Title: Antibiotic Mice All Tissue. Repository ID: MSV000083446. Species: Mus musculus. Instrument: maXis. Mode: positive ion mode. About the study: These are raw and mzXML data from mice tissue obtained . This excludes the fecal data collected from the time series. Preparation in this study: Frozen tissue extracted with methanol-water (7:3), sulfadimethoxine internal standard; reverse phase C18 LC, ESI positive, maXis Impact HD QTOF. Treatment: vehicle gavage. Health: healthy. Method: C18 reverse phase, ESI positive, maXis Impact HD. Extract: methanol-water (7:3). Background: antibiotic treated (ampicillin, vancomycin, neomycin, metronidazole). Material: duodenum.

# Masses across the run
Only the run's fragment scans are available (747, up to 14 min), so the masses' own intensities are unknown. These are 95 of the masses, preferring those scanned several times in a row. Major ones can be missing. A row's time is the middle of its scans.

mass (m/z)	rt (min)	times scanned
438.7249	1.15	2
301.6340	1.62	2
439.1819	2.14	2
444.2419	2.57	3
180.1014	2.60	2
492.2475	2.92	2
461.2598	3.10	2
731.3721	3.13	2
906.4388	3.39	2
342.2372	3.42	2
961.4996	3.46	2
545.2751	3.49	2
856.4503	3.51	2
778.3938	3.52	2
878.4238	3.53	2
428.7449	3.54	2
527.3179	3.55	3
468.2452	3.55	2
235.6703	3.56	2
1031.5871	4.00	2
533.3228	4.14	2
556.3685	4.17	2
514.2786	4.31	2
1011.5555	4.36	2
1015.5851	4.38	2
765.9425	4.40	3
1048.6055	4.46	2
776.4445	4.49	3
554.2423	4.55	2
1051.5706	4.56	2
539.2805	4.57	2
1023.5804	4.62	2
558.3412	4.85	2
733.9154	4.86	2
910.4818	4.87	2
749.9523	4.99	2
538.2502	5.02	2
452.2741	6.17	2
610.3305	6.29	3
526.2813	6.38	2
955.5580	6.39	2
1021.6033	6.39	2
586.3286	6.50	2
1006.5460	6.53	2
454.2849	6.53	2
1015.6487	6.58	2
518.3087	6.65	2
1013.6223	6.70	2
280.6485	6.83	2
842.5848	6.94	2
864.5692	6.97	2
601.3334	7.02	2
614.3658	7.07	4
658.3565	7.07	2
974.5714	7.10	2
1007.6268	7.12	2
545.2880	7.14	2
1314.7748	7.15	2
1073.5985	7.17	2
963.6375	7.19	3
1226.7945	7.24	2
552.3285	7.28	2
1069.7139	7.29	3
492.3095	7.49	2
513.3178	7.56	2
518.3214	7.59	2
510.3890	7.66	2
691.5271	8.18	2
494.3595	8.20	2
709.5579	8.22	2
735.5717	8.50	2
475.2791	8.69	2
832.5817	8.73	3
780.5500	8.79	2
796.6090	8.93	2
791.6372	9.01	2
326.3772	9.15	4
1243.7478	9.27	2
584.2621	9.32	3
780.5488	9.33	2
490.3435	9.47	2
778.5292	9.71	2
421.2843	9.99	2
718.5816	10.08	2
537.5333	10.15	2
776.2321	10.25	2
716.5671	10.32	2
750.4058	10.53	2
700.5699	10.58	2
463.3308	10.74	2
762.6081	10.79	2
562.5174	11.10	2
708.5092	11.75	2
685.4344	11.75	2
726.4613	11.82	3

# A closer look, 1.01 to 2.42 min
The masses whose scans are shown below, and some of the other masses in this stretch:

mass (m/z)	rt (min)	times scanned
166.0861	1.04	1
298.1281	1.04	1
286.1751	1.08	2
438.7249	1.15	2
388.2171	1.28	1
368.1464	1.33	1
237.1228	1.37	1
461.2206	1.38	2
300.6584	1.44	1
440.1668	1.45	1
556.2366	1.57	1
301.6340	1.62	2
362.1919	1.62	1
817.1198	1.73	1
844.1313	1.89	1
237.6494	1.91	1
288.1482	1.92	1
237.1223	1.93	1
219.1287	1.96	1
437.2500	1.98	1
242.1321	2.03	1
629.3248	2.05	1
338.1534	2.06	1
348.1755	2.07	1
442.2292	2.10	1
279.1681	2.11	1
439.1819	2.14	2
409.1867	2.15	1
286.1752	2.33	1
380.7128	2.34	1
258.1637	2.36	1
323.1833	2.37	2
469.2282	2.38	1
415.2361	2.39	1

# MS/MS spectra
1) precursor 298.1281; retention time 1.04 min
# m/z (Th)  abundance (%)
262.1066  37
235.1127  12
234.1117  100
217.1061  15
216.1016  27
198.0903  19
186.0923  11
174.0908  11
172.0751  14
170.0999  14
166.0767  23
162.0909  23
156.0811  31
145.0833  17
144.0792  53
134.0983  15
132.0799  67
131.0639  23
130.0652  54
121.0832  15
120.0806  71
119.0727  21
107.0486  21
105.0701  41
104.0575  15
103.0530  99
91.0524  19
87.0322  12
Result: C14H20NO6+; most likely C14H19NO6 as [M+H]+. No structure assigned.
Candidates for C14H19NO6 [M+H]+, with the chance of each: O=C(O)C(Cc1ccccc1)NCC1(O)OCC(O)C1O 0.28 | O=CC(NC(Cc1ccccc1)C(=O)O)C(O)C(O)CO (in silico) 0.05 | O=C(O)C(Cc1ccccc1)N=CC(O)C(O)C(O)CO (in silico) 0.03 | something else 0.64
Peaks: 103.0530 = C8H7+ | 105.0701 = C8H9+ | 107.0486 = C7H7O+ | 120.0806 = C8H10N+ | 130.0652 = C9H8N+ | 132.0799 = C9H10N+ | 144.0792 = C10H10N+ | 156.0811 = C11H10N+ | 162.0909 = C10H12NO+ | 172.0751 = C11H10NO+ | 174.0908 = C11H12NO+ | 186.0923 = C12H12NO+ | 198.0903 = C13H12NO+ | 216.1016 = C13H14NO2+ | 217.1061 = C10H17O5+ loss of C4H3NO | 234.1117 = C13H16NO3+ loss of CH2O2 + H2O | 262.1066 = C14H16NO4+ loss of 2 H2O

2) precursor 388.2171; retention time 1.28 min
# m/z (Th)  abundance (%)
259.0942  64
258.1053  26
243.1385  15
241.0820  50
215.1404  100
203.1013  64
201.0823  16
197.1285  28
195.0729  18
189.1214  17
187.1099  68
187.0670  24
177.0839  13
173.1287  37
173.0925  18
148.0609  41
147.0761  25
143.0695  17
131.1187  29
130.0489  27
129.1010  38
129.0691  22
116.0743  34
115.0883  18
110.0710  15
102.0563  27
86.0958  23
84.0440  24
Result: By mass alone: 131.1187 C6H15N2O+, 86.0958 C5H12N+, 84.0440 C4H6NO+. Often a marker: 86.0958 (leucine or isoleucine immonium), 84.0440 (glutamate or glutamine fragment); isomers are possible.

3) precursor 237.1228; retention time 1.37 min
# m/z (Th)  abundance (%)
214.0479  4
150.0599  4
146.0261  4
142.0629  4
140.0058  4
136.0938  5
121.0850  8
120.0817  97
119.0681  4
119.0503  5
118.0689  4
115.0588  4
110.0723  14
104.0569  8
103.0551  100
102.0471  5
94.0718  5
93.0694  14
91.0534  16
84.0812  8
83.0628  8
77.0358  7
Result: C12H17N2O3+; most likely C12H16N2O3 as [M+H]+. No structure assigned.
Peaks: 84.0812 = C5H10N+ | 91.0534 = C7H7+ | 93.0694 = C7H9+ | 103.0551 = C8H7+ | 120.0817 = C8H10N+

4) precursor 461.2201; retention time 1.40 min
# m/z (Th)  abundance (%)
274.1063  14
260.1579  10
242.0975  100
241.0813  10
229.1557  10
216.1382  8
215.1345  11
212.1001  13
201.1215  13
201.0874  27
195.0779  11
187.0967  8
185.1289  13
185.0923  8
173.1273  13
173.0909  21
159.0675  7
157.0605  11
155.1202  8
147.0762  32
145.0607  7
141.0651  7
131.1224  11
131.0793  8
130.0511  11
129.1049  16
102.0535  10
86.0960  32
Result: By mass alone: 102.0535 C4H8NO2+, 86.0960 C5H12N+. Often a marker: 86.0960 (leucine or isoleucine immonium); isomers are possible.

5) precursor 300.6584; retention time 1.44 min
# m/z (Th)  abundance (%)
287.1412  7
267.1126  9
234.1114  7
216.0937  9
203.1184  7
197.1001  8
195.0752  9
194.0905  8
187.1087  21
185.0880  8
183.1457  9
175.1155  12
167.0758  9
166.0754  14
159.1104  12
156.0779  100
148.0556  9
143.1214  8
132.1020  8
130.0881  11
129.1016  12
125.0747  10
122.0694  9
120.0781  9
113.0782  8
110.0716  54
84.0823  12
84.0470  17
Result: Not annotated.

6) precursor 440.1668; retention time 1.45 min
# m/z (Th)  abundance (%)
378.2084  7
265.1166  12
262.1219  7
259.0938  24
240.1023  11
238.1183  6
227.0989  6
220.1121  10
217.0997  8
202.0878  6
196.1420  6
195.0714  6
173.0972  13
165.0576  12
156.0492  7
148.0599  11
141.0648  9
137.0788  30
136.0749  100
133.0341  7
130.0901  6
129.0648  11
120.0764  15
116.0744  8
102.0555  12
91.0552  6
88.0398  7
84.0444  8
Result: By mass alone: 102.0555 C4H8NO2+, 88.0398 C3H6NO2+, 84.0444 C4H6NO+.

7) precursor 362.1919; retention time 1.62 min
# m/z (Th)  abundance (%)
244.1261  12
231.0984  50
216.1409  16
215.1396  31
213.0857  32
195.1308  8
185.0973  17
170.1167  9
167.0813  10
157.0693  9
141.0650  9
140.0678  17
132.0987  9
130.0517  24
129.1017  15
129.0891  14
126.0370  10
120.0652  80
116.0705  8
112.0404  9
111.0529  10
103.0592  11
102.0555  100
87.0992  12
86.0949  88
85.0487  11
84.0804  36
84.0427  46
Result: C15H28N3O7+; most likely C15H27N3O7 as [M+H]+. No structure assigned.
Peaks: 84.0427 = C4H6NO+ | 84.0804 = C5H10N+ | 86.0949 = C5H12N+ | 102.0555 = C4H8NO2+ | 112.0404 = C5H6NO2+ | 116.0705 = C5H10NO2+ | 120.0652 = C4H10NO3+ | 129.1017 = C6H13N2O+ | 141.0650 = C6H9N2O2+ | 167.0813 = C8H11N2O2+ | 170.1167 = C9H16NO2+ | 213.0857 = C9H13N2O4+ | 215.1396 = C10H19N2O3+ | 231.0984 = C9H15N2O5+

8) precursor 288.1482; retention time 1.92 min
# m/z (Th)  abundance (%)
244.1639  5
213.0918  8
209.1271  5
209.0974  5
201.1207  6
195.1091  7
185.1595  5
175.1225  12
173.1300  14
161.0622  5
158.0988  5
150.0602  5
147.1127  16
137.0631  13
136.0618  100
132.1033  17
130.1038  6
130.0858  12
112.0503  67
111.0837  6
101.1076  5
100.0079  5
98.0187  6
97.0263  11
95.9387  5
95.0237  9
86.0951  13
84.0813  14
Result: By mass alone: 101.1076 C5H13N2+, 86.0951 C5H12N+, 84.0813 C5H10N+.

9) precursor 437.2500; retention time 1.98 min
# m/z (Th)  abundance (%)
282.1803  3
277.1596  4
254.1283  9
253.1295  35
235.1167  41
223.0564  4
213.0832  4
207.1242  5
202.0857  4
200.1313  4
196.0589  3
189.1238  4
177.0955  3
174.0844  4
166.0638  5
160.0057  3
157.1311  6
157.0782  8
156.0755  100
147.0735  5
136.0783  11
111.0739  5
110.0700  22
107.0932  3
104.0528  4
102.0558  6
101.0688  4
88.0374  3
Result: C20H33N6O5+; most likely C20H32N6O5 as [M+H]+. No structure assigned. Class: Polypeptides.
Candidates for C20H32N6O5 [M+H]+, with the chance of each: CCC(C)C(NC(=O)C(C)N)C(=O)N1CCCC1C(=O)NC(Cc1cnc[nH]1)C(=O)O (in silico) 0.11 | CC(C)CC(NC(=O)C(C)N)C(=O)N1CCCC1C(=O)NC(Cc1cnc[nH]1)C(=O)O (in silico) 0.07 | something else 0.82
Peaks: 102.0558 = C4H8NO2+ | 110.0700 = C5H8N3+ | 156.0755 = C6H10N3O2+ | 166.0638 = C12H8N+ | 207.1242 = C10H15N4O+ | 235.1167 = C11H15N4O2+ | 253.1295 = C11H17N4O3+ | 277.1596 = C9H21N6O4+

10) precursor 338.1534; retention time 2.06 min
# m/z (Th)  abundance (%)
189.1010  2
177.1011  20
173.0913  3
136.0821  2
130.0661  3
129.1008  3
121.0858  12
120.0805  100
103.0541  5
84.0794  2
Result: By mass alone: 120.0805 C8H10N+, 103.0541 C8H7+. Often a marker: 120.0805 (phenylalanine immonium); isomers are possible. Candidate ion formulas, none certain: C16H24N3O3S+ 0.26.

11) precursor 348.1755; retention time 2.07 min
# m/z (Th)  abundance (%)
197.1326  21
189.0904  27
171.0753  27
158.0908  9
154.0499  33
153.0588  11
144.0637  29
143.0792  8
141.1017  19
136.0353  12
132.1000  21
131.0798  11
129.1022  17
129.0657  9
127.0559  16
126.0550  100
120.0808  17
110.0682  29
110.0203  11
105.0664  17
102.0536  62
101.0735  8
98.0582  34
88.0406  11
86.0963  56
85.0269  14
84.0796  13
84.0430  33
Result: By mass alone: 131.0798 C5H11N2O2+, 120.0808 C8H10N+, 102.0536 C4H8NO2+, 86.0963 C5H12N+, 84.0796 C5H10N+. Often a marker: 120.0808 (phenylalanine immonium), 86.0963 (leucine or isoleucine immonium); isomers are possible.

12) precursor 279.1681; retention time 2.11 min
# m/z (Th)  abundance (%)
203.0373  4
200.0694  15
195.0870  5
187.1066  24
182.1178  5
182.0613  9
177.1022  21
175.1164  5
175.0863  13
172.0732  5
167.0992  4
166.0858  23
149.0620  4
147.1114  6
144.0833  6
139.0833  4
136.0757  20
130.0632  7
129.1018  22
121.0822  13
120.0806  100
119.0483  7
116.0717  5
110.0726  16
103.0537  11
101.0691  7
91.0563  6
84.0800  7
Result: By mass alone: 147.1114 C6H15N2O2+, 120.0806 C8H10N+, 103.0537 C8H7+, 84.0800 C5H10N+. Often a marker: 120.0806 (phenylalanine immonium); isomers are possible. Candidate ion formulas, none certain: C15H23N2O3+ 0.15. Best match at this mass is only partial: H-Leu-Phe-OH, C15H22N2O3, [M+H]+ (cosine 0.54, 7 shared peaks).

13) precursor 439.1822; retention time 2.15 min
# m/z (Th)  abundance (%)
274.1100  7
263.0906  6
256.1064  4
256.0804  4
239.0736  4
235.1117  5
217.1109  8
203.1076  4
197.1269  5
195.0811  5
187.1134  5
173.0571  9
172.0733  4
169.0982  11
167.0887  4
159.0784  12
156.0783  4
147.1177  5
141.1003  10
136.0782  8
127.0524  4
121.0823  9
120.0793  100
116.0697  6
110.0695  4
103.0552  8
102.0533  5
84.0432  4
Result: By mass alone: 116.0697 C5H10NO2+, 102.0533 C4H8NO2+.

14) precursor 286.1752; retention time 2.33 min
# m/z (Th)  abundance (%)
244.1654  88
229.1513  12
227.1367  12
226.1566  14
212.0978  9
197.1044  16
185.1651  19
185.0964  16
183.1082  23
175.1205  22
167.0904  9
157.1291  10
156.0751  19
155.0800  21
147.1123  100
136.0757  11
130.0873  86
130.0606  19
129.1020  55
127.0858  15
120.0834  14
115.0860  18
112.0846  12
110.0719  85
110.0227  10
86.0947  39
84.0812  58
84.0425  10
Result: Mass differences fit C2H2O to 244.1654. By mass alone: 115.0860 C5H11N2O+, 84.0812 C5H10N+. Often a marker: 84.0812 (lysine or pipecolate immonium); isomers are possible.

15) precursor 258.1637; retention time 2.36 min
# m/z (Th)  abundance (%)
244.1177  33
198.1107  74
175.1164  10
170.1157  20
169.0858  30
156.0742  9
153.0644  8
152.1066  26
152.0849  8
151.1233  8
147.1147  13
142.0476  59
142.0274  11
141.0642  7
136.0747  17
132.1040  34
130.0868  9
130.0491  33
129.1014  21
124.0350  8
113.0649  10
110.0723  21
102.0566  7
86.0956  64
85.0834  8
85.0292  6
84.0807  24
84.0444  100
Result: By mass alone: 151.1233 C9H15N2+, 86.0956 C5H12N+, 84.0807 C5H10N+, 84.0444 C4H6NO+. Often a marker: 86.0956 (leucine or isoleucine immonium), 84.0807 (lysine or pipecolate immonium), 84.0444 (glutamate or glutamine fragment); isomers are possible.

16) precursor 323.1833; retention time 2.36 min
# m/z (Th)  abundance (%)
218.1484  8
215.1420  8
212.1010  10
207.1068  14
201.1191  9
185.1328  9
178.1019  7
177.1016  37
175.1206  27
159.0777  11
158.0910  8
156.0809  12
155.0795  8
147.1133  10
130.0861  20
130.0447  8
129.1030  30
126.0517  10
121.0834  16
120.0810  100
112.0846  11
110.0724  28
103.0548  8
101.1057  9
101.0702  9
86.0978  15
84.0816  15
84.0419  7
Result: By mass alone: 156.0809 C11H10N+, 129.1030 C6H13N2O+, 120.0810 C8H10N+, 103.0548 C8H7+, 101.1057 C5H13N2+, 101.0702 C4H9N2O+, 84.0816 C5H10N+. Often a marker: 120.0810 (phenylalanine immonium); isomers are possible.

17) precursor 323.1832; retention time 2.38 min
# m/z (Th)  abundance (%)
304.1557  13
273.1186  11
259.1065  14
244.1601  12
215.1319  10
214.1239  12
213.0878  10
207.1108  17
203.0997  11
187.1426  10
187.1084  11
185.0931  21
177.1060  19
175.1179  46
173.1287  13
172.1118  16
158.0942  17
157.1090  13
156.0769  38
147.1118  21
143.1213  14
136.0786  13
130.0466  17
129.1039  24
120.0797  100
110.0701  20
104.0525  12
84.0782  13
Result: Mass differences fit C6H12O6 to 143.1213. By mass alone: 172.1118 C12H14N+, 147.1118 C6H15N2O2+.

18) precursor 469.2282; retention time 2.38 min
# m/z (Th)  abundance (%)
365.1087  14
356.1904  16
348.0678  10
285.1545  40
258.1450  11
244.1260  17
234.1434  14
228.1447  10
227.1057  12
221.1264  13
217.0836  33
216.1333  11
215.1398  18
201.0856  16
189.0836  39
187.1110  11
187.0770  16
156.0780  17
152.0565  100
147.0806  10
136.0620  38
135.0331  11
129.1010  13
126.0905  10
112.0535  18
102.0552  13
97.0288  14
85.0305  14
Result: Ion formula probably C21H33N4O8+. The call may need more than this one scan.
Candidates for C21H32N4O8 [M+H]+, with the chance of each: CC(C)C(NC(=O)C(N)CO)C(=O)NC(C(=O)NC(Cc1ccc(O)cc1)C(=O)O)C(C)O (in silico) 0.12 | something else 0.88
Peaks: 97.0288 = C5H5O2+ | 102.0552 = C4H8NO2+ | 126.0905 = C7H12NO+ | 129.1010 = C6H13N2O+ | 147.0806 = C10H11O+ | 187.1110 = C13H15O+ | 201.0856 = C8H13N2O4+ | 215.1398 = C10H19N2O3+ | 216.1333 = C9H18N3O3+ | 221.1264 = C12H17N2O2+ | 227.1057 = C15H15O2+ | 234.1434 = C9H20N3O4+ | 258.1450 = C11H20N3O4+

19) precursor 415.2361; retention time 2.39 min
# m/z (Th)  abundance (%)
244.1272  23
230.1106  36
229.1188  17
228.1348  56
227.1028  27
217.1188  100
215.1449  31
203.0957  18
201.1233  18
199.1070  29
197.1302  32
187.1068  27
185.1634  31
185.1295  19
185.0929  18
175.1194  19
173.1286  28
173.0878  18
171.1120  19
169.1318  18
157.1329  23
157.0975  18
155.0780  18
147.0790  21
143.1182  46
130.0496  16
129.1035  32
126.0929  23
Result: By mass alone: 130.0496 C5H8NO3+.

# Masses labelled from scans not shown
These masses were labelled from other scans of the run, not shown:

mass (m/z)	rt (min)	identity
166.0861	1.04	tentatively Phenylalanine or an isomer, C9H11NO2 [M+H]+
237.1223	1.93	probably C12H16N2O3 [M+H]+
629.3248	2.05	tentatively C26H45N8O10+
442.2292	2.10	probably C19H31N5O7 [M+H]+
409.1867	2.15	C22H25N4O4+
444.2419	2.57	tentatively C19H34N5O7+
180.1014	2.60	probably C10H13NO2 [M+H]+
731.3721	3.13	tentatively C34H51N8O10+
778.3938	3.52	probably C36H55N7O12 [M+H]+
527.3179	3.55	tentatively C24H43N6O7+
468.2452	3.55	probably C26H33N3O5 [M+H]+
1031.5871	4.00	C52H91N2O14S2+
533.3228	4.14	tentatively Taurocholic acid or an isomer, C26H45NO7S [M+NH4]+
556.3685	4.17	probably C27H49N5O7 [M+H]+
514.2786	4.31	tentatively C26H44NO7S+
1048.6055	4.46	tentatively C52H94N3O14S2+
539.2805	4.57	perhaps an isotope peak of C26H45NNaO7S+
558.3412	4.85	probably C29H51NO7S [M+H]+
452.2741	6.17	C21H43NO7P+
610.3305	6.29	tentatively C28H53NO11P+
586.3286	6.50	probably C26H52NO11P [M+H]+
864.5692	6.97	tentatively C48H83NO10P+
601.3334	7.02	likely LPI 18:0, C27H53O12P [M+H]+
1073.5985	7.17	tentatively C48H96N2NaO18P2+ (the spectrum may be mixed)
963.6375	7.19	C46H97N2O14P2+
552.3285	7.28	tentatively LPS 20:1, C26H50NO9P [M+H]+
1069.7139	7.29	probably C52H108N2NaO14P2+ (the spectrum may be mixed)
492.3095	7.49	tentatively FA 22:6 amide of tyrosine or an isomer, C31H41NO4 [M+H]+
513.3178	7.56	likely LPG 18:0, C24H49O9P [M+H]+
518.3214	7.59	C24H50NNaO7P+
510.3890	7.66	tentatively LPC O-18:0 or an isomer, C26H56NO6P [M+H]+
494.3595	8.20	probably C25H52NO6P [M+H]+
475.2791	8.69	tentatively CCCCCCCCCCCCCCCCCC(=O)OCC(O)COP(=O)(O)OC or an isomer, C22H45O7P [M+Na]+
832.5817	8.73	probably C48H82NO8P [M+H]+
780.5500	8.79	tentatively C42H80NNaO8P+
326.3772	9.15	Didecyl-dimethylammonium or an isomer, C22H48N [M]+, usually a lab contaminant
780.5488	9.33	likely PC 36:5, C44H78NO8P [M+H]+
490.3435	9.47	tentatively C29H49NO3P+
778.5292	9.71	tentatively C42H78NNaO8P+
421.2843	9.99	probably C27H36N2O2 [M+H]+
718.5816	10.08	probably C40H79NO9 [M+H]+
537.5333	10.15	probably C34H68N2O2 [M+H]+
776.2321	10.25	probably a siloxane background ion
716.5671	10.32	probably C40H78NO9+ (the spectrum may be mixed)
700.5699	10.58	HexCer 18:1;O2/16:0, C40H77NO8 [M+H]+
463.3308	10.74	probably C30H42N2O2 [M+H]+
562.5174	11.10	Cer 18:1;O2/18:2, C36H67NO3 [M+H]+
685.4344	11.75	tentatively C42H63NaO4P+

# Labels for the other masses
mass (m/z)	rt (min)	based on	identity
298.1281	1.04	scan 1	probably C14H19NO6 [M+H]+
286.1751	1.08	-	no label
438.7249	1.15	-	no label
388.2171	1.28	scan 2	no label
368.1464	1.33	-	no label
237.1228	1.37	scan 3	probably C12H16N2O3 [M+H]+
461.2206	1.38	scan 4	no label
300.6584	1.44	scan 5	no label
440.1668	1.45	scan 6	no label
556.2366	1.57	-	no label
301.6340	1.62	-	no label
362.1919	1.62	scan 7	probably C15H27N3O7 [M+H]+
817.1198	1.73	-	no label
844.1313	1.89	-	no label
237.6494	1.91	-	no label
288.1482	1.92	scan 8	no label
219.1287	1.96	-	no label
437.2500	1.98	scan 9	probably C20H32N6O5 [M+H]+
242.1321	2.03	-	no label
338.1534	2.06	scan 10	no label
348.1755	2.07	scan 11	no label
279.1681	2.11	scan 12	no label
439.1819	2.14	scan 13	no label
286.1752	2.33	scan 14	no label
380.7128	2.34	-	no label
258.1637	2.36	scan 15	no label
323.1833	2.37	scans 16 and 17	no label
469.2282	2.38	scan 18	tentatively C21H33N4O8+
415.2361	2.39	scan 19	no label
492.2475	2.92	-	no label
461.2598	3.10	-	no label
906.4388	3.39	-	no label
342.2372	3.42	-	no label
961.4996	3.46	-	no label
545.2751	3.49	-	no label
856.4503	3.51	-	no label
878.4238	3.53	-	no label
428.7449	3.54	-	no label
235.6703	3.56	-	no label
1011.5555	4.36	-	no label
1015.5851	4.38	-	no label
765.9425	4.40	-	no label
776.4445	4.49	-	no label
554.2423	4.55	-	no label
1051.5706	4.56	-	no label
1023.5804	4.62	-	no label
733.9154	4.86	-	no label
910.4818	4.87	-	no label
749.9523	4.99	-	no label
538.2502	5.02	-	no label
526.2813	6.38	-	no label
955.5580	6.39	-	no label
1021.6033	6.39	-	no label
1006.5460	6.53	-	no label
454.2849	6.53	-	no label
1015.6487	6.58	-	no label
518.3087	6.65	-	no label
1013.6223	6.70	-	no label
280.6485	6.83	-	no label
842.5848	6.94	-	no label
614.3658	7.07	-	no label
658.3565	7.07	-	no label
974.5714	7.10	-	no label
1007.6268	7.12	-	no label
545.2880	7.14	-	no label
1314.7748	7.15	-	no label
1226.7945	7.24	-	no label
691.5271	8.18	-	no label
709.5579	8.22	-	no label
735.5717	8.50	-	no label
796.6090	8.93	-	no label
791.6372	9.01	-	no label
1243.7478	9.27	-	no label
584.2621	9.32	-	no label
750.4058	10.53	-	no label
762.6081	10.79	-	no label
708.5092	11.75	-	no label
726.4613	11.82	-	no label